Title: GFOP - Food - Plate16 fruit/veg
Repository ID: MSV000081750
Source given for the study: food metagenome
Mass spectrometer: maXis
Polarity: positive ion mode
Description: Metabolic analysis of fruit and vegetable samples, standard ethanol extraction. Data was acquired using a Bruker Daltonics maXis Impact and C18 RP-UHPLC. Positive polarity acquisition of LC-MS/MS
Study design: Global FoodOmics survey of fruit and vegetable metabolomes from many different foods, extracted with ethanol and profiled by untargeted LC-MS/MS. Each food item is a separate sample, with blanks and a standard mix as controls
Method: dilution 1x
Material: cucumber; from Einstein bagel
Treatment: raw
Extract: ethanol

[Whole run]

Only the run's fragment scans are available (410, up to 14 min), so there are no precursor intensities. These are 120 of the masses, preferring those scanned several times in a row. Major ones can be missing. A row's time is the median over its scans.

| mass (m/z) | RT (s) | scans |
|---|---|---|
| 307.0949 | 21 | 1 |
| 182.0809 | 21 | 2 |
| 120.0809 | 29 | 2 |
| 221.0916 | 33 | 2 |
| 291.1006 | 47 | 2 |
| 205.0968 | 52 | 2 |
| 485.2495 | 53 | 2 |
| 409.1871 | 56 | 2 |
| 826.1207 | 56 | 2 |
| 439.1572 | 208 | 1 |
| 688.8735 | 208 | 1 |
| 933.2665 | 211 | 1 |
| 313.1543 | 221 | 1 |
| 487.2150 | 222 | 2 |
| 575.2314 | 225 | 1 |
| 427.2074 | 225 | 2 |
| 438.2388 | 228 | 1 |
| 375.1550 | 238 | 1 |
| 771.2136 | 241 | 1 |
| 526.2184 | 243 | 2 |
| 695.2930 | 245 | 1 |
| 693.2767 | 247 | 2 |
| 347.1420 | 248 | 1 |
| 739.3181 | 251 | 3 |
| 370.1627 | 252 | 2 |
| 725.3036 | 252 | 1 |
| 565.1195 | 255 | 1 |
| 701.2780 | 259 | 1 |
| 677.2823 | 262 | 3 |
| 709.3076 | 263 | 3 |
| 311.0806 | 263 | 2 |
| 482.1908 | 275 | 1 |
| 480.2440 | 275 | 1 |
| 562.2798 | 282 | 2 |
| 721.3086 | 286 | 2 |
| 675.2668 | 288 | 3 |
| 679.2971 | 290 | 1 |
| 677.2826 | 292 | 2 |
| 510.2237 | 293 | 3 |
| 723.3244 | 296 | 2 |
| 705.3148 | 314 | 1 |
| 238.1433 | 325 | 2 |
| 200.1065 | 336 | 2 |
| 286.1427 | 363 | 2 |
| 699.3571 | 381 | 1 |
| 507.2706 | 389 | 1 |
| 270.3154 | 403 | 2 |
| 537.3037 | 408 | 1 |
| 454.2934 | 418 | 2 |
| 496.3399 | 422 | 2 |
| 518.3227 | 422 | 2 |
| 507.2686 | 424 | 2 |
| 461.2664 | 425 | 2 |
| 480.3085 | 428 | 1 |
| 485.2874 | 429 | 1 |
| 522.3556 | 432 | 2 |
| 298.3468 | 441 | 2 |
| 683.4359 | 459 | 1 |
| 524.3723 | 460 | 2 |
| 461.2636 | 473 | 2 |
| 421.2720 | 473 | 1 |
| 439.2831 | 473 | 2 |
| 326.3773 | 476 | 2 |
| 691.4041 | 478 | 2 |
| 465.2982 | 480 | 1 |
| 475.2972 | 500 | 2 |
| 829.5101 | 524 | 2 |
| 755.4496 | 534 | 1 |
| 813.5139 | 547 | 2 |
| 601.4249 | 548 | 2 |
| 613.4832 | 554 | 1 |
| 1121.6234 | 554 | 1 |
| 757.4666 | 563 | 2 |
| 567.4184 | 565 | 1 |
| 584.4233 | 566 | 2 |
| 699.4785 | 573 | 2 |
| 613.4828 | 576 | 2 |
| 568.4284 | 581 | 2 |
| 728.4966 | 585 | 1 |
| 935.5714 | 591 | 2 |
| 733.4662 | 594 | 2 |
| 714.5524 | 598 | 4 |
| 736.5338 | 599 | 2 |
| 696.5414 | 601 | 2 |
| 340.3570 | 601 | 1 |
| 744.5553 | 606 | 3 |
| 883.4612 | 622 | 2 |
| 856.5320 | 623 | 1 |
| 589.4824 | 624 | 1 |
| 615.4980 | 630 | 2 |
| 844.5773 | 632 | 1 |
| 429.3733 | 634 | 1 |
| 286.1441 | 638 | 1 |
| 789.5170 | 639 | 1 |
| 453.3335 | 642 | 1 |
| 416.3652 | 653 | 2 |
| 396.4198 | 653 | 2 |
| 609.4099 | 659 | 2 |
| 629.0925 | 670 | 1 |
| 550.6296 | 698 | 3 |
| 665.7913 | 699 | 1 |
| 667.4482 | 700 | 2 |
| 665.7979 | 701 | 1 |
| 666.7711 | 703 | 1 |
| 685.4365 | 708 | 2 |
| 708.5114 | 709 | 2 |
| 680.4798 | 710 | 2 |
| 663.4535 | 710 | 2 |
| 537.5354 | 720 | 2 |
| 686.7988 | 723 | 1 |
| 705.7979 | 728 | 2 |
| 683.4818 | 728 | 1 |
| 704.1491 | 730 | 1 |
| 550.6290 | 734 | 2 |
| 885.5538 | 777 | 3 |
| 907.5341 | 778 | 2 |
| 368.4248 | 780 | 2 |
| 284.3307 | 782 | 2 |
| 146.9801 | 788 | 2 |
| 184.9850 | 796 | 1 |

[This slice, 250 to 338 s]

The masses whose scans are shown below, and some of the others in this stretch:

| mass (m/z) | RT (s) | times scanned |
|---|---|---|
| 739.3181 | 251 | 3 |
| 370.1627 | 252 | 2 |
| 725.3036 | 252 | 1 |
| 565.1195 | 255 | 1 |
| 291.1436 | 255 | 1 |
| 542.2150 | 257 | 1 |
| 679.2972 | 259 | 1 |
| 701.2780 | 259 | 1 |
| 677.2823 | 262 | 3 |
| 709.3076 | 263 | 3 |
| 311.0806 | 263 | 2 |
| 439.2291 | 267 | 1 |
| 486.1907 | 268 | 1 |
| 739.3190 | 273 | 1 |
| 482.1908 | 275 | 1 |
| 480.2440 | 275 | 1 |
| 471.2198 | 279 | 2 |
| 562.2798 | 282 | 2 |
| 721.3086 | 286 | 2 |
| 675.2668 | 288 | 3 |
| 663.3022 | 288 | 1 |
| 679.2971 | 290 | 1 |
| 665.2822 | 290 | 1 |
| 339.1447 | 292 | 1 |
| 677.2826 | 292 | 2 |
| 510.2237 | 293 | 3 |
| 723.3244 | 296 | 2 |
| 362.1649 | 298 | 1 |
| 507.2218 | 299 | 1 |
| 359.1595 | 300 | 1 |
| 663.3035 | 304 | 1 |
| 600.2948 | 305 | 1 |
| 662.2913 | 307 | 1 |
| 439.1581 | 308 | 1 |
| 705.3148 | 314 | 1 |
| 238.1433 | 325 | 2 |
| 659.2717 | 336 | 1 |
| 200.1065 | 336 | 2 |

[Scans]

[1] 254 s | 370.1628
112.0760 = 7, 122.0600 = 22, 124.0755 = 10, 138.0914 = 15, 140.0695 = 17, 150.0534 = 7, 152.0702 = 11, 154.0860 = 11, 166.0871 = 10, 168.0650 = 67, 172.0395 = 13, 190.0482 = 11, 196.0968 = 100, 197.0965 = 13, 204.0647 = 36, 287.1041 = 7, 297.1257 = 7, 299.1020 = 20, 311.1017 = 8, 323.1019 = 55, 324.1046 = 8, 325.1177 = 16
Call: Low-mass fragments fit 166.0871 C9H12NO2+, 112.0760 C6H10NO+.

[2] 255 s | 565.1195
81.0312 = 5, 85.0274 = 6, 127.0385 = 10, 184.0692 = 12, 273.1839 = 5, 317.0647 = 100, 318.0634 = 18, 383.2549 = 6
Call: Likely Isorhamnetin 3-(6''-malonylglucoside), COc1cc(-c2oc3cc(O)cc(O)c3c(=O)c2OC2OC(COC(=O)CC(=O)O)C(O)C(O)C2O)ccc1O or a close isomer (C25H24O15, [M+H]+). Class: Flavonoids.
Fragment ions:
  317.0647 C16H13O7+
  127.0385 C6H7O3+
Ranked candidates for C25H24O15 [M+H]+:
  0.46 Isorhamnetin 3-(6''-malonylglucoside), COc1cc(-c2oc3cc(O)cc(O)c3c(=O)c2OC2OC(COC(=O)CC(=O)O)C(O)C(O)C2O)ccc1O
  0.54 something else

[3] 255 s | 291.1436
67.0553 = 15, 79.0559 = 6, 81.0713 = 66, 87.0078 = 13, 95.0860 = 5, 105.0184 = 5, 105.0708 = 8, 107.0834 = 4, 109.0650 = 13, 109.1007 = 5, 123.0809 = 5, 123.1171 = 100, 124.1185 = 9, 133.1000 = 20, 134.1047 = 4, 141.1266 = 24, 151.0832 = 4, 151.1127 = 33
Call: Likely formula C13H22O7 ([M+H]+, ion C13H23O7+).
Fragment ions:
  151.1127 C10H15O+
  141.1266 C9H17O+
  123.1171 C9H15+
  123.0809 C8H11O+
  109.1007 C8H13+
  109.0650 C7H9O+
  105.0708 C8H9+
  105.0184 C3H5O4+
  95.0860 C7H11+
  87.0078 C3H3O3+

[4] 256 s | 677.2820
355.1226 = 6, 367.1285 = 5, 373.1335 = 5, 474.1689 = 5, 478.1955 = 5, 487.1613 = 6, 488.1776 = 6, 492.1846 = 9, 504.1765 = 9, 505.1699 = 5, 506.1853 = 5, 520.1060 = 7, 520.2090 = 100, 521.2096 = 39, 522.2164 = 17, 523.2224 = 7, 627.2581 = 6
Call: Ion formula probably C35H41N4O10+. This scan alone may not settle the call.
Fragment ions:
  520.2090 C28H30N3O7+
  504.1765 C27H26N3O7+
  492.1846 C24H30NO10+
  474.1689 C26H24N3O6+
  373.1335 C14H21N4O8+
  367.1285 C20H19N2O5+
  355.1226 C26H15N2+

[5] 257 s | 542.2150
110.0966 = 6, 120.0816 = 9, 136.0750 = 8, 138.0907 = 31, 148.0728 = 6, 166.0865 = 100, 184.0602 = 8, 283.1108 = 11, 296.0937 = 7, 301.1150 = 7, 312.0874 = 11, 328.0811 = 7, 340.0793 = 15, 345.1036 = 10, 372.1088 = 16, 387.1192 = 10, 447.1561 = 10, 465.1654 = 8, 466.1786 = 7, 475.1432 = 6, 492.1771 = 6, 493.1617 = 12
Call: Likely formula C27H31N3O9 ([M+H]+, ion C27H32N3O9+). Class: Tetrapyrroles and derivatives.
Fragment ions:
  493.1617 C26H25N2O8+
  492.1771 C26H26N3O7+
  465.1654 C25H25N2O7+
  447.1561 C25H23N2O6+
  387.1192 C19H19N2O7+
  372.1088 C19H18NO7+
  328.0811 C17H14NO6+
  312.0874 C17H14NO5+
  184.0602 C8H10NO4+
  166.0865 C9H12NO2+
  138.0907 C8H12NO+
  136.0750 C8H10NO+
  120.0816 C8H10N+
  110.0966 C7H12N+

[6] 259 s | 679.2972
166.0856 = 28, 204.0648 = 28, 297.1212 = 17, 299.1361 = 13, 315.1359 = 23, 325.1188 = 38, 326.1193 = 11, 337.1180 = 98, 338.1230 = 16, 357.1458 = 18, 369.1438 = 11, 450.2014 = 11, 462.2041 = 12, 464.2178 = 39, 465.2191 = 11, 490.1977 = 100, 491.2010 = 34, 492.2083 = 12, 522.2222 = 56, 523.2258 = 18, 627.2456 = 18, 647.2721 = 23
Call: [M+H]+ of C35H42N4O10; best candidate, uncertain: Hv-NCC-1, COC(=O)C1C(=O)c2c([nH]c(Cc3[nH]c(C=O)c(C)c3CCO)c2C)C1c1[nH]c(CC2NC(=O)C(C(O)CO)=C2C)c(C)c1CCC(=O)O.
Fragment ions:
  647.2721 C34H39N4O9+
  627.2456 C34H35N4O8+
  522.2222 C28H32N3O7+
  492.2083 C24H32N2O9+•
  490.1977 C27H28N3O6+
  464.2178 C26H30N3O5+
  462.2041 C26H28N3O5+
  450.2014 C25H28N3O5+
  369.1438 C20H21N2O5+
  357.1458 C19H21N2O5+
  337.1180 C19H17N2O4+
  325.1188 C18H17N2O4+
  315.1359 C17H19N2O4+
  299.1361 C12H19N4O5+
  204.0648 C11H10NO3+
  166.0856 C9H12NO2+
Ranked candidates for C35H42N4O10 [M+H]+:
  0.68 Hv-NCC-1, COC(=O)C1C(=O)c2c([nH]c(Cc3[nH]c(C=O)c(C)c3CCO)c2C)C1c1[nH]c(CC2NC(=O)C(C(O)CO)=C2C)c(C)c1CCC(=O)O
  0.32 something else

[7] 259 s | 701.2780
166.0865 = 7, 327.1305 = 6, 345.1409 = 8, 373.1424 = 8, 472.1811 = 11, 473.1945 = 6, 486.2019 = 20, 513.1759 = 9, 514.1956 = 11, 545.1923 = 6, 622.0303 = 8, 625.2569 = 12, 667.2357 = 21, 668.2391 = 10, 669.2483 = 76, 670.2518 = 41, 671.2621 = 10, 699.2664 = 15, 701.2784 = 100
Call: Elutes with scan 6, and together they fit one molecule, C35H42N4O10, as [M+H]+ there and [M+Na]+ here. So this ion is probably C35H42N4NaO10+.

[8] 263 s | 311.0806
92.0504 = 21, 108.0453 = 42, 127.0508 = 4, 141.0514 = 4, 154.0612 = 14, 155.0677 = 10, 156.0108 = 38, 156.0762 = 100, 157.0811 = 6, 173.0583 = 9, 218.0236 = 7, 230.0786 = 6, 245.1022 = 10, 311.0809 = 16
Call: Likely Sulfadimethoxine, COc1cc(NS(=O)(=O)c2ccc(N)cc2)nc(OC)n1 (C12H14N4O4S, [M+H]+). Class: Benzene and substituted derivatives.
Fragment ions:
  311.0809 C12H15N4O4S+ precursor
  245.1022 C12H13N4O2+
  218.0236 C6H8N3O4S+ from *S(=O)(=O)Nc1cc(OC)nc(OC)n1
  156.0762 C6H10N3O2+ from *Nc1cc(OC)nc(OC)n1
  156.0108 C6H6NO2S+ from *S(=O)(=O)c1ccc(N)cc1
  154.0612 C6H8N3O2+ from *Nc1cc(OC)nc(OC)n1
  127.0508 C5H7N2O2+
  108.0453 C6H6NO+
  92.0504 C6H6N+ from *c1ccc(N)cc1
Ranked candidates for C12H14N4O4S [M+H]+:
  0.79 Sulfadimethoxine, COc1cc(NS(=O)(=O)c2ccc(N)cc2)nc(OC)n1
  0.09 sulphamoprine, COc1cc(OC)nc(NS(=O)(=O)c2ccc(N)cc2)n1
  0.05 Sulfadoxine, COc1ncnc(NS(=O)(=O)c2ccc(N)cc2)c1OC
  0.07 something else

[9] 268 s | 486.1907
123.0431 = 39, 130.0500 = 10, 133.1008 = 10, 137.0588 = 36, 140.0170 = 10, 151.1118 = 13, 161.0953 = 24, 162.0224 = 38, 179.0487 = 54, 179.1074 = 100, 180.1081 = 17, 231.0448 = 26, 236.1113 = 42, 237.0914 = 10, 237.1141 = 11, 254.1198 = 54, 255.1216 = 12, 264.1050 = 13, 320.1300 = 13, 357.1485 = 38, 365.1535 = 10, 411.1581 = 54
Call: Mass differences fit C2H5NO2 to 411.1581, C5H7NO3 to 357.1485. Low-mass fragments fit 133.1008 C10H13+, 130.0500 C5H8NO3+.

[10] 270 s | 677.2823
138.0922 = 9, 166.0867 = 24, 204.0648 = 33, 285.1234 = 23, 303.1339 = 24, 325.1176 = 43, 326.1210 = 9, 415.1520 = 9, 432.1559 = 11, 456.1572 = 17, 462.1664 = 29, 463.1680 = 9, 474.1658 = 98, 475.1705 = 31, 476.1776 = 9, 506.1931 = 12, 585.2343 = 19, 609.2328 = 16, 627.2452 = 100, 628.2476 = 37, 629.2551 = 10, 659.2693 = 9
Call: Likely formula C35H40N4O10 ([M+H]+, ion C35H41N4O10+).
Fragment ions:
  659.2693 C35H39N4O9+
  627.2452 C34H35N4O8+
  609.2328 C34H33N4O7+
  585.2343 C32H33N4O7+
  506.1931 C27H28N3O7+
  474.1658 C26H24N3O6+
  462.1664 C25H24N3O6+
  456.1572 C26H22N3O5+
  432.1559 C24H22N3O5+
  325.1176 C18H17N2O4+
  303.1339 C16H19N2O4+
  285.1234 C16H17N2O3+
  204.0648 C11H10NO3+
  166.0867 C9H12NO2+
  138.0922 C8H12NO+
Ranked candidates for C35H40N4O10 [M+H]+:
  0.11 Ep-PxB-3, COC(=O)C1C(=O)c2c([nH]c(Cc3[nH]c(C=O)c(C)c3CCO)c2C)C1c1[nH]c(C=C2NC(=O)C(C(O)CO)=C2C)c(C)c1CCC(=O)O (in silico)
  0.89 something else

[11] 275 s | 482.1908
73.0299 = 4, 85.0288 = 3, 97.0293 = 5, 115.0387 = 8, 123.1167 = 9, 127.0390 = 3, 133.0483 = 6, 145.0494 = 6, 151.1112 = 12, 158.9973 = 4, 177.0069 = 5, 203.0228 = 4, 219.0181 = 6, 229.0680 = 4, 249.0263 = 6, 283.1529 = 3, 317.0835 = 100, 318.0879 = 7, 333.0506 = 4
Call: Low-mass fragments fit 123.1167 C9H15+, 115.0387 C5H7O3+.

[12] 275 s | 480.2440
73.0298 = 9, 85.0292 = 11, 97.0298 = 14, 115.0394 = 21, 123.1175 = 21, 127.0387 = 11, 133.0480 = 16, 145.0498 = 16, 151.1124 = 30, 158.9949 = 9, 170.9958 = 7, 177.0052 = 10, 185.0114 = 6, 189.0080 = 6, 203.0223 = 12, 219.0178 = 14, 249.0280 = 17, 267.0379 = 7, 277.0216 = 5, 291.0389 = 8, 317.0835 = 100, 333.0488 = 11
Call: Likely formula C21H34O11 ([M+NH4]+, ion C21H38NO11+).

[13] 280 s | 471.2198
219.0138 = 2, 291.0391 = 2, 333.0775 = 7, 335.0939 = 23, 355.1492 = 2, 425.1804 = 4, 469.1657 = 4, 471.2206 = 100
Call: Likely formula C21H36O10 ([M+Na]+, ion C21H36NaO10+).
Fragment ions:
  471.2206 C21H36NaO10+ precursor
  425.1804 C19H30NaO9+
  335.0939 C11H20NaO10+
  333.0775 C11H18NaO10+
  219.0138 C7H7O8+
Ranked candidates for C21H36O10 [M+Na]+:
  0.30 C=CC(C)(CCC=C(C)C)OC1OC(COC2OC(CO)C(O)C2O)C(O)C(O)C1O
  0.18 Linalyl beta-vicianoside, C=CC(C)(CCC=C(C)C)OC1OC(COC2OCC(O)C(O)C2O)C(O)C(O)C1O
  0.06 CC(C)=CCCC(C)=CCOC1OC(COC2OC(CO)C(O)C2O)C(O)C(O)C1O
  0.05 C=CC(C)(CCC=C(C)C)OC1OC(COC2OCC(O)(CO)C2O)C(O)C(O)C1O
  0.41 something else

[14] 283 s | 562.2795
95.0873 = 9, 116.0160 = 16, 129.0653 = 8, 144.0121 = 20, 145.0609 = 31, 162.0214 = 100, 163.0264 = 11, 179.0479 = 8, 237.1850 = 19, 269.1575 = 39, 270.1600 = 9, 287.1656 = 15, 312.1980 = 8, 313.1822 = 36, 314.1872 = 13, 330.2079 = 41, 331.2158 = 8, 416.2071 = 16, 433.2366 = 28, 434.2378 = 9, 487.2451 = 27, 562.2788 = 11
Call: Likely formula C25H43N3O9S ([M+H]+, ion C25H44N3O9S+).
Fragment ions:
  562.2788 C25H44N3O9S+ precursor
  487.2451 C23H39N2O7S+
  433.2366 C20H37N2O6S+
  331.2158 C23H27N2+
  330.2079 C20H28NO3+
  312.1980 C17H30NO2S+
  287.1656 C18H23O3+
  269.1575 C15H25O2S+
  237.1850 C15H25O2+
  162.0214 C5H8NO3S+
  145.0609 C5H9N2O3+
  144.0121 C5H6NO2S+
  129.0653 C5H9N2O2+
  116.0160 C4H6NOS+

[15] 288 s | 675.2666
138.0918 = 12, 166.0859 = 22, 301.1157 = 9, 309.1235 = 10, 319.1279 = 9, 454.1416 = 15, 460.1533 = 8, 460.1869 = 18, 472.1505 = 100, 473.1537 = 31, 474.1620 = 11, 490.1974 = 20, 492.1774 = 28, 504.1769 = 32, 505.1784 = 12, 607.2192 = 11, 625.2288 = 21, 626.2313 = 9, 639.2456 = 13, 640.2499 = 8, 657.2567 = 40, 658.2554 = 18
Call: Likely formula C35H38N4O10 ([M+H]+, ion C35H39N4O10+).
Fragment ions:
  657.2567 C35H37N4O9+
  639.2456 C35H35N4O8+
  625.2288 C34H33N4O8+
  607.2192 C34H31N4O7+
  504.1769 C27H26N3O7+
  492.1774 C26H26N3O7+
  490.1974 C27H28N3O6+
  474.1620 C23H26N2O9+•
  472.1505 C26H22N3O6+
  460.1869 C26H26N3O5+
  460.1533 C25H22N3O6+
  319.1279 C16H19N2O5+
  309.1235 C18H17N2O3+
  166.0859 C9H12NO2+
  138.0918 C8H12NO+

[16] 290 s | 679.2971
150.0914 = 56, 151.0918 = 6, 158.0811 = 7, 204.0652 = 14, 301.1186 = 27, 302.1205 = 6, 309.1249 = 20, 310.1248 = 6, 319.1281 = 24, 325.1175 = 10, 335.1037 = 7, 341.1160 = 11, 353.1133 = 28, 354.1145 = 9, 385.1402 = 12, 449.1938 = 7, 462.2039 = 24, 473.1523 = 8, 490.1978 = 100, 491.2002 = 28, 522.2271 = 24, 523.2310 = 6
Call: Likely formula C35H42N4O10 ([M+H]+, ion C35H43N4O10+). Class: Tetrapyrroles and derivatives.
Fragment ions:
  522.2271 C33H32NO5+
  490.1978 C27H28N3O6+
  462.2039 C26H28N3O5+
  385.1402 C20H21N2O6+
  353.1133 C19H17N2O5+
  335.1037 C19H15N2O4+
  325.1175 C18H17N2O4+
  319.1281 C16H19N2O5+
  310.1248 C10H20N3O8+
  309.1249 C18H17N2O3+
  301.1186 C16H17N2O4+
  204.0652 C11H10NO3+
  158.0811 C7H12NO3+
  150.0914 C9H12NO+
Ranked candidates for C35H42N4O10 [M+H]+:
  0.19 Hv-NCC-1, COC(=O)C1C(=O)c2c([nH]c(Cc3[nH]c(C=O)c(C)c3CCO)c2C)C1c1[nH]c(CC2NC(=O)C(C(O)CO)=C2C)c(C)c1CCC(=O)O
  0.81 something else

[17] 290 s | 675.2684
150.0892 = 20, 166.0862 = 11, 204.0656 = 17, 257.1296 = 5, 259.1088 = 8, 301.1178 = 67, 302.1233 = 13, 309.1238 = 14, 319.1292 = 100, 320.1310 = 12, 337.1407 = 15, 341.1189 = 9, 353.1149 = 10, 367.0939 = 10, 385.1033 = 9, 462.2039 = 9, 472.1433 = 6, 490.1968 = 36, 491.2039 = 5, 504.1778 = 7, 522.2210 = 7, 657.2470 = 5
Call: Likely formula C35H38N4O10 ([M+H]+, ion C35H39N4O10+). This scan alone may not settle the call.
Fragment ions:
  504.1778 C27H26N3O7+
  490.1968 C27H28N3O6+
  385.1033 C19H17N2O7+
  367.0939 C19H15N2O6+
  353.1149 C19H17N2O5+
  337.1407 C16H21N2O6+
  319.1292 C16H19N2O5+
  309.1238 C18H17N2O3+
  301.1178 C16H17N2O4+
  259.1088 C14H15N2O3+
  257.1296 C15H17N2O2+
  204.0656 C11H10NO3+
  166.0862 C9H12NO2+

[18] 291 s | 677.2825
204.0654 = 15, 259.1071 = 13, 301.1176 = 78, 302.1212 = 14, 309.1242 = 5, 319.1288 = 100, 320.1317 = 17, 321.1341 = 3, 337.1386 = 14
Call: Ranked ion formulas (unconfirmed): C35H41N4O10+ 0.09.

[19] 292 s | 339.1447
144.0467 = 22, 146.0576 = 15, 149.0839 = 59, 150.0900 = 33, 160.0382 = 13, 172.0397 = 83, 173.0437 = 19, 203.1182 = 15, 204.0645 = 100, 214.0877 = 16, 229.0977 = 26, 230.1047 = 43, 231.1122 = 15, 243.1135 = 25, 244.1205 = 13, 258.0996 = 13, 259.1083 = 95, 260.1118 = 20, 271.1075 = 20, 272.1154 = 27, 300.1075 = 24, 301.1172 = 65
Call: Ranked ion formulas (unconfirmed): C18H19N4O3+ 0.35.

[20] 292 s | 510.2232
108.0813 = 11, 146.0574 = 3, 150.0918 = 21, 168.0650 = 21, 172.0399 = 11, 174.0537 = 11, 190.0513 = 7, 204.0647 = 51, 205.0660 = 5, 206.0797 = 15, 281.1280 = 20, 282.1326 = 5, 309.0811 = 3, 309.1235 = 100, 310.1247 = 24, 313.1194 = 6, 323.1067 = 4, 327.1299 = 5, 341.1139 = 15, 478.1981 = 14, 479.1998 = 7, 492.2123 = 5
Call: Ion formula probably C27H32N3O7+.
Fragment ions:
  492.2123 C27H30N3O6+
  478.1981 C26H28N3O6+
  341.1139 C18H17N2O5+
  313.1194 C17H17N2O4+
  309.1235 C18H17N2O3+
  281.1280 C17H17N2O2+
  204.0647 C11H10NO3+
  172.0399 C10H6NO2+
  168.0650 C8H10NO3+
  150.0918 C9H12NO+
  108.0813 C7H10N+

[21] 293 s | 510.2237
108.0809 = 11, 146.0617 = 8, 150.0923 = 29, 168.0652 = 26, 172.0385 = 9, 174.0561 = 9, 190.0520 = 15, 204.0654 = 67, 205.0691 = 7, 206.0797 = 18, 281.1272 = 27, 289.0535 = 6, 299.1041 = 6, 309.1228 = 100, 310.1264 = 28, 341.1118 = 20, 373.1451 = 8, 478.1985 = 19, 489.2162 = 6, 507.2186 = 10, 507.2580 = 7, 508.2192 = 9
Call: Ion formula probably C27H32N3O7+.
Fragment ions:
  478.1985 C26H28N3O6+
  373.1451 C24H21O4+
  341.1118 C18H17N2O5+
  309.1228 C18H17N2O3+
  299.1041 C16H15N2O4+
  281.1272 C17H17N2O2+
  204.0654 C11H10NO3+
  172.0385 C10H6NO2+
  168.0652 C8H10NO3+
  150.0923 C9H12NO+
  108.0809 C7H10N+

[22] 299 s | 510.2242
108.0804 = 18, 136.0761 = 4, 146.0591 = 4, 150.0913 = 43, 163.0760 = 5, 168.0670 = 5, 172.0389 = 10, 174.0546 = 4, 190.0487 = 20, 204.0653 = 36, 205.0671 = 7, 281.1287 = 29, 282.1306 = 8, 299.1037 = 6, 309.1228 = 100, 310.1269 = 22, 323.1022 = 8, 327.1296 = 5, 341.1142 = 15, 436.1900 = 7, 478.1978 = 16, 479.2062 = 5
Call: Ion formula probably C27H32N3O7+.
Fragment ions:
  478.1978 C26H28N3O6+
  341.1142 C18H17N2O5+
  323.1022 C18H15N2O4+
  309.1228 C18H17N2O3+
  299.1037 C16H15N2O4+
  281.1287 C17H17N2O2+
  204.0653 C11H10NO3+
  174.0546 C10H8NO2+
  172.0389 C10H6NO2+
  163.0760 C10H11O2+
  150.0913 C9H12NO+
  146.0591 C9H8NO+
  136.0761 C8H10NO+
  108.0804 C7H10N+

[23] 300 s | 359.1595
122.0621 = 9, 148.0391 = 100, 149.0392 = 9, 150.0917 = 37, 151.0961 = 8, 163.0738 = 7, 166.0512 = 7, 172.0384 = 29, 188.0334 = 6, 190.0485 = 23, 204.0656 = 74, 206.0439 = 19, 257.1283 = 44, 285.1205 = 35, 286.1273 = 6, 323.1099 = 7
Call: Likely formula C19H22N2O5 ([M+H]+, ion C19H23N2O5+).
Fragment ions:
  257.1283 C15H17N2O2+
  206.0439 C10H8NO4+
  204.0656 C11H10NO3+
  188.0334 C10H6NO3+
  172.0384 C10H6NO2+
  150.0917 C9H12NO+
  148.0391 C8H6NO2+

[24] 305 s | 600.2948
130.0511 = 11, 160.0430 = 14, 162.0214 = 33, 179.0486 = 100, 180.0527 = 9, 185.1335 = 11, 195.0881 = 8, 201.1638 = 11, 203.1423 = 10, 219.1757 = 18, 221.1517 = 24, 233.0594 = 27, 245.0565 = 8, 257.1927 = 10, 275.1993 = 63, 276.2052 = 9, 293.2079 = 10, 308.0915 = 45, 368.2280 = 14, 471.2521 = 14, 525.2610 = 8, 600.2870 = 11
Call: Ion formula probably C28H46N3O9S+.
Fragment ions:
  525.2610 C26H41N2O7S+
  471.2521 C23H39N2O6S+
  368.2280 C16H34NO8+
  293.2079 C13H29N2O5+
  257.1927 C15H29OS+
  245.0565 C12H9N2O4+
  221.1517 C12H19N3O+•
  219.1757 C15H23O+
  203.1423 C14H19O+
  201.1638 C15H21+
  185.1335 C14H17+
  160.0430 C6H10NO2S+

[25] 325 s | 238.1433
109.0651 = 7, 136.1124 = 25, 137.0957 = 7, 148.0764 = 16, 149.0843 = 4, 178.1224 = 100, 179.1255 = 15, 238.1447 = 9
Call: Likely formula C13H19NO3 ([M+H]+, ion C13H20NO3+).
Fragment ions:
  238.1447 C13H20NO3+ precursor
  178.1224 C11H16NO+
  148.0764 C9H10NO+
  137.0957 C9H13O+
  136.1124 C9H14N+
  109.0651 C7H9O+

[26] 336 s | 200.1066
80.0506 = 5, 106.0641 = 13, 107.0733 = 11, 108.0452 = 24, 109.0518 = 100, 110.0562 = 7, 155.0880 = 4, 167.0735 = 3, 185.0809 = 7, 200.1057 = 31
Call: Likely formula C13H13NO ([M+H]+, ion C13H14NO+). Class: Benzene and substituted derivatives. This scan alone may not settle the call.
Fragment ions:
  200.1057 C13H14NO+ precursor
  109.0518 C6H7NO+•
  108.0452 C6H6NO+
  107.0733 C7H9N+•

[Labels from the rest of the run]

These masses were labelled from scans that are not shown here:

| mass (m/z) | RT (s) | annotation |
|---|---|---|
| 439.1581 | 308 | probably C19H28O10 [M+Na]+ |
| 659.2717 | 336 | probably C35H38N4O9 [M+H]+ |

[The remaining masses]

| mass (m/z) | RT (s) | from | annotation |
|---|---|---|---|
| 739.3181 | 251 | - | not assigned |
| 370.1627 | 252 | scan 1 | not assigned |
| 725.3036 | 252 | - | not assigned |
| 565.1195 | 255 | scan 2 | likely Isorhamnetin 3-(6''-malonylglucoside) or an isomer, C25H24O15 [M+H]+ |
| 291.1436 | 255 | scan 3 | probably C13H22O7 [M+H]+ |
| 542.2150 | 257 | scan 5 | probably C27H31N3O9 [M+H]+ |
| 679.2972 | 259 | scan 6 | tentatively Hv-NCC-1, C35H42N4O10 [M+H]+ |
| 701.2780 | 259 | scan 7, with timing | probably [M+Na]+ of the molecule that gives 679.2972 (tentatively Hv-NCC-1) |
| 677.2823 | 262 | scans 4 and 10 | probably C35H40N4O10 [M+H]+ |
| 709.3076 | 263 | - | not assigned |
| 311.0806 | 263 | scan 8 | likely Sulfadimethoxine, C12H14N4O4S [M+H]+, often an added standard |
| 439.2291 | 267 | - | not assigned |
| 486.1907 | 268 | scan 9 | not assigned |
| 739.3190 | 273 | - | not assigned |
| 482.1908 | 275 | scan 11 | not assigned |
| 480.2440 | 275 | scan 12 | probably C21H34O11 [M+NH4]+ |
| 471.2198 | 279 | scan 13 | probably C21H36O10 [M+Na]+ |
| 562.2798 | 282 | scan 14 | probably C25H43N3O9S [M+H]+ |
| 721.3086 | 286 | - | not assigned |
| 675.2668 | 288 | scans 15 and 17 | probably C35H38N4O10 [M+H]+ |
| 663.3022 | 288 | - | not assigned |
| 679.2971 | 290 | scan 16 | probably C35H42N4O10 [M+H]+ |
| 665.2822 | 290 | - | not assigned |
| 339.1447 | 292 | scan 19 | not assigned |
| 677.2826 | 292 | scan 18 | not assigned |
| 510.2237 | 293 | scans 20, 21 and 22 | tentatively C27H32N3O7+ |
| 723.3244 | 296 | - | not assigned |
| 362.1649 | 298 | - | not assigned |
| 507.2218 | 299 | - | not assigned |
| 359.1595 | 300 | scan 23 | probably C19H22N2O5 [M+H]+ |
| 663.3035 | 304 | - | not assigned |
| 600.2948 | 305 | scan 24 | tentatively C28H46N3O9S+ |
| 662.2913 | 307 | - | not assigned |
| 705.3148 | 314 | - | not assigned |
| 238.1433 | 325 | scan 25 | probably C13H19NO3 [M+H]+ |
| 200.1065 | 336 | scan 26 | probably C13H13NO [M+H]+ |

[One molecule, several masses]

- At 259 s, 2 masses probably come from one molecule, tentatively Hv-NCC-1 (C35H42N4O10): 679.2972 [M+H]+ and 701.2780 [M+Na]+.